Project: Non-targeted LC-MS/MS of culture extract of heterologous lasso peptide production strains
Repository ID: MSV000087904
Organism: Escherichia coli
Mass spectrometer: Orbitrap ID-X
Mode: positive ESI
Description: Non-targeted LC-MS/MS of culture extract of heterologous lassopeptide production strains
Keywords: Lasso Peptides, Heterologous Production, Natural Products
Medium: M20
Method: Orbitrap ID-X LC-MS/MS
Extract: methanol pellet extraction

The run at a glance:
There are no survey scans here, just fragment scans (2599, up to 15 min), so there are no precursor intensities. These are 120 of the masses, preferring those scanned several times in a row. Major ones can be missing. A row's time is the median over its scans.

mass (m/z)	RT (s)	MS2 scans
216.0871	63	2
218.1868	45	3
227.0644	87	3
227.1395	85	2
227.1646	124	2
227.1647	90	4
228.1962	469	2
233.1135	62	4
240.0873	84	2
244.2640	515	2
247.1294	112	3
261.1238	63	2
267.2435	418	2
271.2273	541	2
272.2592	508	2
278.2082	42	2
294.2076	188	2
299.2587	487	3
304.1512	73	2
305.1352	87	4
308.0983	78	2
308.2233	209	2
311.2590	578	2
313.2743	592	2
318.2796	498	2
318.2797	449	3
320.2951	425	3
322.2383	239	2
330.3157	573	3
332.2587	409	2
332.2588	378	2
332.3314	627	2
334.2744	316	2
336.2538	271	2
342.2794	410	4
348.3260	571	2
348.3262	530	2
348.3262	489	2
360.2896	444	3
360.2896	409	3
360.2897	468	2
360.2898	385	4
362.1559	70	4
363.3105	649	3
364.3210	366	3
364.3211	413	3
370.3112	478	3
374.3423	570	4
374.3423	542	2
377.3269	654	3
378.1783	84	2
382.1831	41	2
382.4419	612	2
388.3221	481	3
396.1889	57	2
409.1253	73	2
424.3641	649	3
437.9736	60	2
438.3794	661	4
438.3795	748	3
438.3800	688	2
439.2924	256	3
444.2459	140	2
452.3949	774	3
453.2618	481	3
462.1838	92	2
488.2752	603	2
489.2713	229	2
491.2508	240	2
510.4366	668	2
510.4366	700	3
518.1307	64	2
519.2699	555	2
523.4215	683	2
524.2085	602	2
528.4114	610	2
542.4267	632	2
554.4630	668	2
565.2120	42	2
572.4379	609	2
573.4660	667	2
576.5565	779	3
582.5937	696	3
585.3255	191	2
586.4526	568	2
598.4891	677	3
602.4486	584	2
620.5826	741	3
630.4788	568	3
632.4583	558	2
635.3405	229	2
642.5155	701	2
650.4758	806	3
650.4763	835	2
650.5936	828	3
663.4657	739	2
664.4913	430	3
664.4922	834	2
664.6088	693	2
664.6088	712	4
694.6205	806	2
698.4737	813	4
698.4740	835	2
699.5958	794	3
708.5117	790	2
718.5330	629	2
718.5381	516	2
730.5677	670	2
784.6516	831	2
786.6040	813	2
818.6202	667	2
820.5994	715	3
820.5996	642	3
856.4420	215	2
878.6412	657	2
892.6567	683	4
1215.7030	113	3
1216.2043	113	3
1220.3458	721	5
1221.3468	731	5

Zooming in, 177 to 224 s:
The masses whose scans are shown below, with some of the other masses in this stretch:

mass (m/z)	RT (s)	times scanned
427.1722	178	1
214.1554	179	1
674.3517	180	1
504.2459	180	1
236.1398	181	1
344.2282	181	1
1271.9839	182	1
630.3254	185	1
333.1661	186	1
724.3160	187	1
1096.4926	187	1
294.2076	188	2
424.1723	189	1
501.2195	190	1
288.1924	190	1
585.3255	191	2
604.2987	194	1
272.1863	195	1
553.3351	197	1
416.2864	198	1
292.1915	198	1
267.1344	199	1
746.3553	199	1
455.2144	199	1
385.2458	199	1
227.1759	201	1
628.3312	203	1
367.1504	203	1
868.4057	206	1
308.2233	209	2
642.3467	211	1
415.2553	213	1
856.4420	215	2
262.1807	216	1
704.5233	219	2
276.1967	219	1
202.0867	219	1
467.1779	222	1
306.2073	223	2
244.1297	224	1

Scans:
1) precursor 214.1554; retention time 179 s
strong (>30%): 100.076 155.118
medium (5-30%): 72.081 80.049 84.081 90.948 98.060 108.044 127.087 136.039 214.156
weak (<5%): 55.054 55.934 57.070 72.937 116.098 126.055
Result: C10H20N3O2+; most likely C10H19N3O2 as [M+H]+. No structure assigned.
Peak formulas, by exact mass:
- m/z 55.054 C4H7+
- m/z 57.070 C4H9+
- m/z 72.081 C4H10N+
- m/z 80.049 C5H6N+
- m/z 84.081 C5H10N+
- m/z 98.060 C5H8NO+
- m/z 100.076 C5H10NO+
- m/z 108.044 C6H6NO+
- m/z 126.055 C6H8NO2+
- m/z 127.087 C6H11N2O+
- m/z 155.118 C8H15N2O+
- m/z 214.156 C10H20N3O2+ (precursor)

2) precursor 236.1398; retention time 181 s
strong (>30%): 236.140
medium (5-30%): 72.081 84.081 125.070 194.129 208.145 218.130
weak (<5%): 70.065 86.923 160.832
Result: The ion is C12H18N3O2+.
Peak formulas, by exact mass:
- m/z 70.065 C4H8N+
- m/z 72.081 C4H10N+
- m/z 84.081 C5H10N+
- m/z 125.070 C6H9N2O+
- m/z 194.129 C10H16N3O+
- m/z 208.145 C11H18N3O+
- m/z 236.140 C12H18N3O2+ (precursor)

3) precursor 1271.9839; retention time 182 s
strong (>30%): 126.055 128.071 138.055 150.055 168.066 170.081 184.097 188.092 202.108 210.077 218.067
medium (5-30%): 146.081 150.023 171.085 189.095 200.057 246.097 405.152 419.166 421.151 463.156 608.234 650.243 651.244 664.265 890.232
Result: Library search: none. No confident formula. By mass alone: 170.081 C8H12NO3+, 168.066 C8H10NO3+, 146.081 C6H12NO3+, 138.055 C7H8NO2+, 128.071 C6H10NO2+, 126.055 C6H8NO2+.

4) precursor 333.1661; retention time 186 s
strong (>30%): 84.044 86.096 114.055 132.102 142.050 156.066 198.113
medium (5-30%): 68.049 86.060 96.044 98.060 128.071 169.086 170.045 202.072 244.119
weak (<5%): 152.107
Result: C14H25N2O7+; most likely C14H24N2O7 as [M+H]+. No structure assigned.
Peak formulas, by exact mass:
- m/z 68.049 C4H6N+
- m/z 84.044 C4H6NO+
- m/z 86.060 C4H8NO+
- m/z 86.096 C5H12N+
- m/z 96.044 C5H6NO+
- m/z 98.060 C5H8NO+
- m/z 114.055 C5H8NO2+
- m/z 128.071 C6H10NO2+
- m/z 132.102 C6H14NO2+
- m/z 142.050 C6H8NO3+
- m/z 156.066 C7H10NO3+
- m/z 169.086 C9H13O3+
- m/z 170.045 C7H8NO4+
- m/z 198.113 C10H16NO3+
- m/z 202.072 C8H12NO5+

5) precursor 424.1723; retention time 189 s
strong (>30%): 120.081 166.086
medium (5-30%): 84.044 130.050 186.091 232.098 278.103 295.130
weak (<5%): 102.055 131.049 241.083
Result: C19H26N3O8+; most likely C19H25N3O8 as [M+H]+. No structure assigned.
Peak formulas, by exact mass:
- m/z 84.044 C4H6NO+
- m/z 102.055 C4H8NO2+
- m/z 120.081 C8H10N+
- m/z 130.050 C5H8NO3+
- m/z 166.086 C9H12NO2+
- m/z 186.091 C12H12NO+
- m/z 278.103 C14H16NO5+
Chance of each structure for C19H25N3O8 [M+H]+:
- 17% NC(CCC(=O)NC(CCC(=O)NC(Cc1ccccc1)C(=O)O)C(=O)O)C(=O)O (in silico)
- 3% NC(CCC(=O)NC(CCC(=O)O)C(=O)NC(Cc1ccccc1)C(=O)O)C(=O)O (in silico)
- 80% none of these

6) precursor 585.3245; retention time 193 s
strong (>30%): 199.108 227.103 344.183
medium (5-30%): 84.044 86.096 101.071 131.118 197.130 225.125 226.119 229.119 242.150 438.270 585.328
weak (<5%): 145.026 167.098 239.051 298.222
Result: C26H45N6O9+; most likely C26H44N6O9 as [M+H]+. No structure assigned.
Peak formulas, by exact mass:
- m/z 84.044 C4H6NO+
- m/z 86.096 C5H12N+
- m/z 101.071 C4H9N2O+
- m/z 131.118 C6H15N2O+
- m/z 199.108 C9H15N2O3+
- m/z 226.119 C10H16N3O3+
- m/z 229.119 C11H13N6+
- m/z 242.150 C11H20N3O3+
- m/z 585.328 C26H45N6O9+ (precursor)
Chance of each structure for C26H44N6O9 [M+H]+:
- 11% CC(C)CC(N)C(=O)NC(CCC(N)=O)C(=O)N1CCCC1C(=O)NC(CCC(=O)O)C(=O)NC(C(=O)O)C(C)C (in silico)
- 7% CCC(C)C(N)C(=O)NC(CCC(N)=O)C(=O)N1CCCC1C(=O)NC(CCC(=O)O)C(=O)NC(C(=O)O)C(C)C (in silico)
- 82% none of these

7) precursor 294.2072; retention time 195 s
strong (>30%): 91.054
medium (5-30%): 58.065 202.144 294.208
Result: Tentative composition C17H28NO3+.
Peak formulas, by exact mass:
- m/z 58.065 C3H8N+
- m/z 91.054 C7H7+
- m/z 202.144 C10H20NO3+
- m/z 294.208 C17H28NO3+ (precursor)

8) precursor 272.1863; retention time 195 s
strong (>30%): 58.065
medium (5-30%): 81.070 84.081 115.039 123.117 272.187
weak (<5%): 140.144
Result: C14H26NO4+; most likely C14H25NO4 as [M+H]+. No structure assigned. Likely class: Fatty Acyls.
Peak formulas, by exact mass:
- m/z 58.065 C3H8N+
- m/z 81.070 C6H9+
- m/z 84.081 C5H10N+
- m/z 115.039 C5H7O3+
- m/z 123.117 C9H15+
- m/z 272.187 C14H26NO4+ (precursor)
Chance of each structure for C14H25NO4 [M+H]+:
- 25% COC(=O)CCC(=O)OC1CC(C)(C)NC(C)(C)C1
- 23% CC1(C)CC(OC(=O)CCCC(=O)O)CC(C)(C)N1
- 4% CC(CC(=O)OC1CC(C)(C)NC(C)(C)C1)C(=O)O
- 48% none of these

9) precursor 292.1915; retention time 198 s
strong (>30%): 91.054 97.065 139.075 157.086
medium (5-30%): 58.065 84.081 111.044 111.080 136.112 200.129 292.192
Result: Tentative composition C17H26NO3+. Likely class: Benzene and substituted derivatives.
Peak formulas, by exact mass:
- m/z 58.065 C3H8N+
- m/z 84.081 C5H10N+
- m/z 91.054 C7H7+
- m/z 97.065 C6H9O+
- m/z 111.044 C6H7O2+
- m/z 111.080 C7H11O+
- m/z 136.112 C9H14N+
- m/z 139.075 C8H11O2+
- m/z 157.086 C8H13O3+
- m/z 200.129 C10H18NO3+
- m/z 292.192 C17H26NO3+ (precursor)

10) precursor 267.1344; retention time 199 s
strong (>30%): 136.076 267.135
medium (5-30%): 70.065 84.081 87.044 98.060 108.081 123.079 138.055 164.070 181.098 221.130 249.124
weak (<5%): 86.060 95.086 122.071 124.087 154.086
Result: C13H19N2O4+; most likely C13H18N2O4 as [M+H]+. No structure assigned.
Peak formulas, by exact mass:
- m/z 70.065 C4H8N+
- m/z 84.081 C5H10N+
- m/z 86.060 C4H8NO+
- m/z 87.044 C4H7O2+
- m/z 98.060 C5H8NO+
- m/z 108.081 C7H10N+
- m/z 136.076 C8H10NO+
- m/z 138.055 C7H8NO2+
- m/z 154.086 C8H12NO2+
- m/z 164.070 C9H10NO2+
- m/z 181.098 C9H13N2O2+
- m/z 249.124 C13H17N2O3+
- m/z 267.135 C13H19N2O4+ (precursor)

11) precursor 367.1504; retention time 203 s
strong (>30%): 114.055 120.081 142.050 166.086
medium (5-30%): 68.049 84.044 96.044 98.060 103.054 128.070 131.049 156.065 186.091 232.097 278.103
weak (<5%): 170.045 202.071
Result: C17H23N2O7+; most likely C17H22N2O7 as [M+H]+. No structure assigned.
Peak formulas, by exact mass:
- m/z 68.049 C4H6N+
- m/z 84.044 C4H6NO+
- m/z 96.044 C5H6NO+
- m/z 98.060 C5H8NO+
- m/z 103.054 C8H7+
- m/z 114.055 C5H8NO2+
- m/z 120.081 C8H10N+
- m/z 128.070 C6H10NO2+
- m/z 131.049 C9H7O+
- m/z 142.050 C6H8NO3+
- m/z 156.065 C7H10NO3+
- m/z 166.086 C9H12NO2+
- m/z 170.045 C7H8NO4+
- m/z 186.091 C12H12NO+
- m/z 232.097 C13H14NO3+
- m/z 278.103 C14H16NO5+
Chance of each structure for C17H22N2O7 [M+H]+:
- 13% COCC(=O)NC(CCC(=O)NC(Cc1ccccc1)C(=O)O)C(=O)O (in silico)
- 87% none of these

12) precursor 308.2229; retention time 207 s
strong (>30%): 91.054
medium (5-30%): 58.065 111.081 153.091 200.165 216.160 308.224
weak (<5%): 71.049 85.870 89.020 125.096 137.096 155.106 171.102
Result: Tentative composition C18H30NO3+.
Peak formulas, by exact mass:
- m/z 58.065 C3H8N+
- m/z 91.054 C7H7+
- m/z 111.081 C7H11O+
- m/z 125.096 C8H13O+
- m/z 137.096 C9H13O+
- m/z 153.091 C9H13O2+
- m/z 200.165 C11H22NO2+
- m/z 308.224 C18H30NO3+ (precursor)

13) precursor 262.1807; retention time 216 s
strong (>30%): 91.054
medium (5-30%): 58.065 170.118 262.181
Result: The ion is C16H24NO2+.
Peak formulas, by exact mass:
- m/z 58.065 C3H8N+
- m/z 91.054 C7H7+
- m/z 170.118 C9H16NO2+
- m/z 262.181 C16H24NO2+ (precursor)

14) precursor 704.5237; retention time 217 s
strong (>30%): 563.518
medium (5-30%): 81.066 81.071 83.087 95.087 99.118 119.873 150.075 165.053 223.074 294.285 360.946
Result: C38H75NO8P+; most likely C38H74NO8P as [M+H]+. No structure assigned.
Peak formulas, by exact mass:
- m/z 223.074 C15H11O2+
Chance of each structure for C38H74NO8P [M+H]+:
- 11% CCCCCCCCCCCCCCCC(=O)OCC(COP(=O)(O)OCCN)OC(=O)CCCCCCCC1CC1CCCCCC
- 5% CCCCCCCCCCCCCCCC(=O)OC(COC(=O)CCCCCCCC1CC1CCCCCC)COP(=O)(O)OCCN
- 84% none of these

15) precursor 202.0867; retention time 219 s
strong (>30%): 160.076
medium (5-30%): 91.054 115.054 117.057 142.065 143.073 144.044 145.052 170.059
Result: The ion is C12H12NO2+.
Peak formulas, by exact mass:
- m/z 91.054 C7H7+
- m/z 115.054 C9H7+
- m/z 142.065 C10H8N+
- m/z 143.073 C10H9N+•
- m/z 144.044 C9H6NO+
- m/z 145.052 C9H7NO+•
- m/z 160.076 C10H10NO+
- m/z 170.059 C11H8NO+

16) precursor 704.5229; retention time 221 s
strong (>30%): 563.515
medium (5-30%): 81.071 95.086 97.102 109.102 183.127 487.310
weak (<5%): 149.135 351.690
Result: The ion is C38H75NO8P+. Likely class: Glycerophospholipids.
Peak formulas, by exact mass:
- m/z 563.515 C33H72O4P+

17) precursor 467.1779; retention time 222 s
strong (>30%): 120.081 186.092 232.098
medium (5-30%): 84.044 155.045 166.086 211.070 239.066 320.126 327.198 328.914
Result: C20H27N4O9+; most likely C20H26N4O9 as [M+H]+. No structure assigned.
Peak formulas, by exact mass:
- m/z 84.044 C4H6NO+
- m/z 120.081 C8H10N+
- m/z 155.045 C6H7N2O3+
- m/z 166.086 C9H12NO2+
- m/z 186.092 C12H12NO+
- m/z 211.070 C9H11N2O4+
- m/z 239.066 C10H11N2O5+

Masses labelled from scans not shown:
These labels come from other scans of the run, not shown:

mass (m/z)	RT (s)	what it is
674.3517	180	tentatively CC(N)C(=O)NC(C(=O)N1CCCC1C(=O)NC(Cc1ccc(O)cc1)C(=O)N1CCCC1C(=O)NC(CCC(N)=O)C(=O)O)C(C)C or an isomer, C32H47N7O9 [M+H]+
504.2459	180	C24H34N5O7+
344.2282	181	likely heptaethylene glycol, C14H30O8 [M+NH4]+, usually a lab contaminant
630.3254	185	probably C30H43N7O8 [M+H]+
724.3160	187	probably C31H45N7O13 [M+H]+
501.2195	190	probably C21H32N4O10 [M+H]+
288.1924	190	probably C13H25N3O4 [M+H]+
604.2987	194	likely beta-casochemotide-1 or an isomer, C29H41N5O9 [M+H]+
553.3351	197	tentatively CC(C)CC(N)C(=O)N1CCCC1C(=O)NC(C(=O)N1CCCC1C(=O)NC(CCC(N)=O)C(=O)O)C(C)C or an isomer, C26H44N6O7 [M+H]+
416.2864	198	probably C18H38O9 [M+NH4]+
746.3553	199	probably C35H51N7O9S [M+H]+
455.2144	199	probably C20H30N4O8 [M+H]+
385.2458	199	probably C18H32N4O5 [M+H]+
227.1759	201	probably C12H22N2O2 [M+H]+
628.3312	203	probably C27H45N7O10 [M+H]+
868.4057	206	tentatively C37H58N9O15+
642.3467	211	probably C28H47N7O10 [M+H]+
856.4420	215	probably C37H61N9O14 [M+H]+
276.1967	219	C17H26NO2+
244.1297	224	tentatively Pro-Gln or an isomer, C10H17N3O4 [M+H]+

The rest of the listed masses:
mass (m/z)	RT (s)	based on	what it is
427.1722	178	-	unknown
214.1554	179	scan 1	probably C10H19N3O2 [M+H]+
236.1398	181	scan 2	C12H18N3O2+
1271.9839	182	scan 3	unknown
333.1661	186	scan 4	probably C14H24N2O7 [M+H]+
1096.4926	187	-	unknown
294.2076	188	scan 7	tentatively C17H28NO3+
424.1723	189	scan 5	probably C19H25N3O8 [M+H]+
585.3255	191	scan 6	probably C26H44N6O9 [M+H]+
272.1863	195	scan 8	probably C14H25NO4 [M+H]+
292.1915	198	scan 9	tentatively C17H26NO3+
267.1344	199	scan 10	probably C13H18N2O4 [M+H]+
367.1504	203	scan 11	probably C17H22N2O7 [M+H]+
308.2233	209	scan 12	tentatively C18H30NO3+
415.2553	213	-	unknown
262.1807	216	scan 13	C16H24NO2+
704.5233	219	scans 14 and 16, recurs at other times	probably C38H74NO8P [M+H]+ (perhaps background, or a peak's tail)
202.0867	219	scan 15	C12H12NO2+
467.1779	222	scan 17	probably C20H26N4O9 [M+H]+
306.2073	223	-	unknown